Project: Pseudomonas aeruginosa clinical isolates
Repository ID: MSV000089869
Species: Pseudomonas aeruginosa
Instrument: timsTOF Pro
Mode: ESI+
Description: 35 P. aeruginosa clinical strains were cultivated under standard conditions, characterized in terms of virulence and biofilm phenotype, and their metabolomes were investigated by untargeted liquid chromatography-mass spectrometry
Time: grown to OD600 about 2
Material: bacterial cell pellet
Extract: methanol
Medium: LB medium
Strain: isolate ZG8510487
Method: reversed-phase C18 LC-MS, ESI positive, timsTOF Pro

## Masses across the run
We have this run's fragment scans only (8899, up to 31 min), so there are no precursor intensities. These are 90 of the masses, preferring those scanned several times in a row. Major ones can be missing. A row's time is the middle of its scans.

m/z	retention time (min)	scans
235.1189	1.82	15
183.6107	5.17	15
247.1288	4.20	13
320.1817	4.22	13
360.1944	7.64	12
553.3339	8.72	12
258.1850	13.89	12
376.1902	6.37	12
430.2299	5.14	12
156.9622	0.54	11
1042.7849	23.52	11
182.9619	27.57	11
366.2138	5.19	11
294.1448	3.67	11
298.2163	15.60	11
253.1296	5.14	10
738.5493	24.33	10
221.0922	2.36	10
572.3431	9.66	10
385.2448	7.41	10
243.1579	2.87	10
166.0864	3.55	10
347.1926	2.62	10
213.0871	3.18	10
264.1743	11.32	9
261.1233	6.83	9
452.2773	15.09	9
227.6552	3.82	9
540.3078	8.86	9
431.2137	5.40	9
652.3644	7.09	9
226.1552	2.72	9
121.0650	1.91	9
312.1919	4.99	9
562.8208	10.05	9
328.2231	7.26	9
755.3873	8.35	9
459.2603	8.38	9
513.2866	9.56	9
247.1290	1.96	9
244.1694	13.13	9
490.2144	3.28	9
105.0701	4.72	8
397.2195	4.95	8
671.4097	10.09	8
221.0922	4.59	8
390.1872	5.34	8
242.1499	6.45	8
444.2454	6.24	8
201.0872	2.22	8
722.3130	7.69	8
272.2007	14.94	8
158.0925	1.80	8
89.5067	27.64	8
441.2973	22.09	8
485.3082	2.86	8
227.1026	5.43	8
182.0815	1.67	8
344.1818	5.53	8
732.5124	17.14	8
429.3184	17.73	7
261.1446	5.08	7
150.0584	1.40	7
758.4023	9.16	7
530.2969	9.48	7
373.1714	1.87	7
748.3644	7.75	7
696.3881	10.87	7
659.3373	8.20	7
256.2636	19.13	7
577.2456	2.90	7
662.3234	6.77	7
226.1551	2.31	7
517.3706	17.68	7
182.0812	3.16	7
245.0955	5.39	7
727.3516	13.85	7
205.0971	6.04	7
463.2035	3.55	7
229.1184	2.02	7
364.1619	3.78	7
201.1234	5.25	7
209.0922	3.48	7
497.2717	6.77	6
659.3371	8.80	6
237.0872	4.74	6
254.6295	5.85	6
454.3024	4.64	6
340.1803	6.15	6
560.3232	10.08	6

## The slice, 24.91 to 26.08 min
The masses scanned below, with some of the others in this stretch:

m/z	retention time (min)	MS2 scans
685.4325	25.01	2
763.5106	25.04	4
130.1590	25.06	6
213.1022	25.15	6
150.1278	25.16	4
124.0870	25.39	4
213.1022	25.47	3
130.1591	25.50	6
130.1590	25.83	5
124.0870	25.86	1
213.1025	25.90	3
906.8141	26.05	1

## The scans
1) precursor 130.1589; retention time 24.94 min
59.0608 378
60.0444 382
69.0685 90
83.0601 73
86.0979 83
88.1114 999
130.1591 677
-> Composition C8H20N+; not identified further. Class: Organonitrogen compounds.
Peak formulas, by exact mass:
- m/z 88.1114 C5H14N+ loss of C3H6
- m/z 130.1591 precursor

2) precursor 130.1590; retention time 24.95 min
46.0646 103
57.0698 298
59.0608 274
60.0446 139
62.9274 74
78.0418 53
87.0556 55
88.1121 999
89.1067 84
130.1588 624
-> Composition C8H20N+; not identified further. Class: Organonitrogen compounds.
Peak formulas, by exact mass:
- m/z 46.0646 C2H8N+ loss of C6H12
- m/z 57.0698 C4H9+ loss of C4H11N
- m/z 88.1121 C5H14N+ loss of C3H6
- m/z 130.1588 precursor

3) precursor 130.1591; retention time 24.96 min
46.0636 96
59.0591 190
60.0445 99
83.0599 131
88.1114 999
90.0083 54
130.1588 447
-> Composition C8H20N+; not identified further. Class: Organonitrogen compounds.
Peak formulas, by exact mass:
- m/z 88.1114 C5H14N+ loss of C3H6
- m/z 130.1588 precursor

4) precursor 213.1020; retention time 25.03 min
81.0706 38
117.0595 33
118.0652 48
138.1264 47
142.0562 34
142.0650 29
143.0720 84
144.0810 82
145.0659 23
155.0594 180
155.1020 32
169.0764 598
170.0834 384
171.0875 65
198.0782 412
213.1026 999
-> [M+H]+, C13H12N2O, Cc1nccc2c1[nH]c1cc(OC)ccc12, Harmine [level 2]. Compound class: Alkaloids and derivatives / Harmala alkaloids.
Peak formulas, by exact mass:
- m/z 118.0652 C8H8N+ loss of C5H5NO
- m/z 142.0650 C10H8N+ loss of C3H5NO
- m/z 144.0810 C10H10N+ loss of C3H3NO
- m/z 169.0764 C11H9N2+ loss of C2H4O
- m/z 170.0834 C11H10N2+•
- m/z 198.0782 C12H10N2O+•
- m/z 213.1026 precursor

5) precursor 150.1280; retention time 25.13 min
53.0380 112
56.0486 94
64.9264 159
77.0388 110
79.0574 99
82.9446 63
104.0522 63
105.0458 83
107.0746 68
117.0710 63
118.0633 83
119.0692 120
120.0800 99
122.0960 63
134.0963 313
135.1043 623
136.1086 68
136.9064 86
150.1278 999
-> Composition C10H16N+; not identified further.
Peak formulas, by exact mass:
- m/z 53.0380 C4H5+ loss of C6H11N
- m/z 56.0486 C3H6N+ loss of C7H10
- m/z 77.0388 C6H5+ loss of C4H11N
- m/z 120.0800 C8H10N+ loss of C2H6
- m/z 122.0960 C8H12N+ loss of C2H4
- m/z 134.0963 C9H12N+ loss of CH4
- m/z 135.1043 C9H13N+•
- m/z 150.1278 precursor

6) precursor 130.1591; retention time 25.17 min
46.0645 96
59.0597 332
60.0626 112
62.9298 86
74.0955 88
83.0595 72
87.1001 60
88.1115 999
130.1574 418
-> Composition C8H20N+; not identified further. Class: Organonitrogen compounds.
Peak formulas, by exact mass:
- m/z 46.0645 C2H8N+ loss of C6H12
- m/z 74.0955 C4H12N+ loss of C4H8
- m/z 88.1115 C5H14N+ loss of C3H6

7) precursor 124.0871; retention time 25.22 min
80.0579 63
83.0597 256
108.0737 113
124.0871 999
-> Composition C6H10N3+; not identified further.
Peak formulas, by exact mass:
- m/z 83.0597 C4H7N2+ loss of C2H3N
- m/z 124.0871 precursor

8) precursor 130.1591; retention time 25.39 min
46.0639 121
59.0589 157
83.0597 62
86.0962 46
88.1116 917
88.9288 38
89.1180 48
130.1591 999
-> Composition C8H20N+; not identified further. Class: Organonitrogen compounds.
Peak formulas, by exact mass:
- m/z 86.0962 C5H12N+ loss of C3H8
- m/z 88.1116 C5H14N+ loss of C3H6
- m/z 130.1591 precursor

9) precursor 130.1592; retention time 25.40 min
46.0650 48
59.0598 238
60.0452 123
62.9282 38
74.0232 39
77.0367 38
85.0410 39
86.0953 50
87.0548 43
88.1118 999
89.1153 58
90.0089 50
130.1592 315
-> Composition C8H20N+; not identified further.
Peak formulas, by exact mass:
- m/z 46.0650 C2H8N+ loss of C6H12
- m/z 88.1118 C5H14N+ loss of C3H6
- m/z 130.1592 precursor

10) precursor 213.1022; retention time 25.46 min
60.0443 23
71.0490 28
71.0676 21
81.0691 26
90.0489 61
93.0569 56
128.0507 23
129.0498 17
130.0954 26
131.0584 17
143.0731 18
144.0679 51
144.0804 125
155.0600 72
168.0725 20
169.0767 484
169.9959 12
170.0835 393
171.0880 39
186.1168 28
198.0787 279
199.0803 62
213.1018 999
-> Level 2: Harmine | C13H12N2O | [M+H]+ | COc1ccc2c(c1)[nH]c1c(C)nccc12 Stereochemistry is not determined.
Peak formulas, by exact mass:
- m/z 93.0569 C6H7N+•
- m/z 144.0804 C10H10N+ loss of C3H3NO
- m/z 155.0600 C10H7N2+ loss of C3H6O
- m/z 169.0767 C11H9N2+ loss of C2H4O
- m/z 170.0835 C11H10N2+•
- m/z 198.0787 C12H10N2O+•
- m/z 213.1018 precursor

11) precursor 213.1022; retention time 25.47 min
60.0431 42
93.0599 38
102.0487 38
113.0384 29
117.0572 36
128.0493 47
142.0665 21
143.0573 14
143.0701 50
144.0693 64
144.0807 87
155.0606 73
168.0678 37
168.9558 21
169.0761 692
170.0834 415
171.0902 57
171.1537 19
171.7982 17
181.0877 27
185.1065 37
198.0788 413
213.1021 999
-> [M+H]+ of Harmine (C13H12N2O); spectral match. COc1ccc2c(c1)[nH]c1c(C)nccc12.
Peak formulas, by exact mass:
- m/z 128.0493 C9H6N+ loss of C4H7NO
- m/z 144.0807 C10H10N+ loss of C3H3NO
- m/z 155.0606 C10H7N2+ loss of C3H6O
- m/z 169.0761 C11H9N2+ loss of C2H4O
- m/z 170.0834 C11H10N2+•
- m/z 198.0788 C12H10N2O+•
- m/z 213.1021 precursor

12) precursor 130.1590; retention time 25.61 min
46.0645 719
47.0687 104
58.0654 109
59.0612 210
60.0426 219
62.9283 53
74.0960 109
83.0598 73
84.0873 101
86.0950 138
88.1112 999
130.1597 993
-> Composition C8H20N+; not identified further. Class: Organonitrogen compounds.
Peak formulas, by exact mass:
- m/z 46.0645 C2H8N+ loss of C6H12
- m/z 58.0654 C3H8N+ loss of C5H12
- m/z 74.0960 C4H12N+ loss of C4H8
- m/z 88.1112 C5H14N+ loss of C3H6
- m/z 130.1597 precursor

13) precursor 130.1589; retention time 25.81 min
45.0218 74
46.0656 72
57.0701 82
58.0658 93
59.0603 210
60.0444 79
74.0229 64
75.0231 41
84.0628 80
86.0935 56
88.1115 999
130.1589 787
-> Composition C8H20N+; not identified further. Class: Organonitrogen compounds.
Peak formulas, by exact mass:
- m/z 46.0656 C2H8N+ loss of C6H12
- m/z 57.0701 C4H9+ loss of C4H11N
- m/z 58.0658 C3H8N+ loss of C5H12
- m/z 88.1115 C5H14N+ loss of C3H6
- m/z 130.1589 precursor

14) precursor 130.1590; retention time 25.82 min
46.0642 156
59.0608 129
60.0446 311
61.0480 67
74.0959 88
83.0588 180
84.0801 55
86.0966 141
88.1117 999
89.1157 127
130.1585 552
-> Composition C8H20N+; not identified further. Class: Organonitrogen compounds.
Peak formulas, by exact mass:
- m/z 46.0642 C2H8N+ loss of C6H12
- m/z 74.0959 C4H12N+ loss of C4H8
- m/z 86.0966 C5H12N+ loss of C3H8
- m/z 88.1117 C5H14N+ loss of C3H6
- m/z 130.1585 precursor

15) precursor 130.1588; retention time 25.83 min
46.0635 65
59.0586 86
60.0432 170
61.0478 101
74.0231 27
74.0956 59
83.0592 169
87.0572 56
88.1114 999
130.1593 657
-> Composition C8H20N+; not identified further. Class: Organonitrogen compounds.
Peak formulas, by exact mass:
- m/z 74.0956 C4H12N+ loss of C4H8
- m/z 88.1114 C5H14N+ loss of C3H6
- m/z 130.1593 precursor

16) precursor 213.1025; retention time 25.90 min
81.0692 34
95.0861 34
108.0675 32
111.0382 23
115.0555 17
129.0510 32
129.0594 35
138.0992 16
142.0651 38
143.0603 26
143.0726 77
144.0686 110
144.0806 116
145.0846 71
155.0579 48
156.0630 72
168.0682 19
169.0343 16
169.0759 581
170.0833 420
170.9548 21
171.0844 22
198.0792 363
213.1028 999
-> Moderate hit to Harmine, COc1ccc2c(c1)[nH]c1c(C)nccc12; C13H12N2O as [M+H]+. The formula is firmer than the structure.
Peak formulas, by exact mass:
- m/z 142.0651 C10H8N+ loss of C3H5NO
- m/z 143.0726 C10H9N+•
- m/z 144.0806 C10H10N+ loss of C3H3NO
- m/z 169.0759 C11H9N2+ loss of C2H4O
- m/z 170.0833 C11H10N2+•
- m/z 198.0792 C12H10N2O+•
- m/z 213.1028 precursor

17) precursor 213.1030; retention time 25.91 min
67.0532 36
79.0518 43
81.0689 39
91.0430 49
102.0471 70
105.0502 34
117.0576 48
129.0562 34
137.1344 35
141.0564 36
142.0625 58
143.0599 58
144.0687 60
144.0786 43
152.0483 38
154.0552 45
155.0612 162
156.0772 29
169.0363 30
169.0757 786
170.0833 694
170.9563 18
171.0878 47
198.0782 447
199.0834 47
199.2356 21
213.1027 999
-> Level 3: C13H12N2O | [M+H]+ | Harmine or isomer | COc1ccc2c(c1)[nH]c1c(C)nccc12.
Peak formulas, by exact mass:
- m/z 155.0612 C10H7N2+ loss of C3H6O
- m/z 169.0757 C11H9N2+ loss of C2H4O
- m/z 170.0833 C11H10N2+•
- m/z 198.0782 C12H10N2O+•
- m/z 213.1027 precursor

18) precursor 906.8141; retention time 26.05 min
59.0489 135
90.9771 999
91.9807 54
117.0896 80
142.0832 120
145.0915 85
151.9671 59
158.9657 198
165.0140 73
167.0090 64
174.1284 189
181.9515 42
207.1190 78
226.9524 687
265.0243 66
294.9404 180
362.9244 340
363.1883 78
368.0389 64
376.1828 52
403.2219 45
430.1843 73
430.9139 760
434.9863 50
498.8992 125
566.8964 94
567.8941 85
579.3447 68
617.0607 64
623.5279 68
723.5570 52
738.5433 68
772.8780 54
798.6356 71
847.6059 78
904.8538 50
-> By mass alone: 174.1284 C12H16N+, 59.0489 C3H7O+.

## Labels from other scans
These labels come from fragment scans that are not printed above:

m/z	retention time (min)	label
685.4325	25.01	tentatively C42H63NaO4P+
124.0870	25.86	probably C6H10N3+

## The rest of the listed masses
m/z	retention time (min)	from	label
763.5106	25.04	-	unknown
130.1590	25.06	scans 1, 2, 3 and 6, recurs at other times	C8H20N+ (perhaps background, or a peak's tail)
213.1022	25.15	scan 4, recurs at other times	putatively Harmine, C13H12N2O [M+H]+ (perhaps background, or a peak's tail)
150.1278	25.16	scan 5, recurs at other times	C10H16N+ (perhaps background, or a peak's tail)
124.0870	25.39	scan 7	C6H10N3+
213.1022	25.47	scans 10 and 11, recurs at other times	putatively Harmine, C13H12N2O [M+H]+ (perhaps background, or a peak's tail)
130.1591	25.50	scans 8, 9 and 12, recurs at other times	C8H20N+ (perhaps background, or a peak's tail)
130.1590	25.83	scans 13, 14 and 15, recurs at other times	C8H20N+ (perhaps background, or a peak's tail)
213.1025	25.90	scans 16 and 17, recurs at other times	tentatively Harmine or an isomer, C13H12N2O [M+H]+ (perhaps background, or a peak's tail)
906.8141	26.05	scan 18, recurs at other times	unknown (perhaps background, or a peak's tail)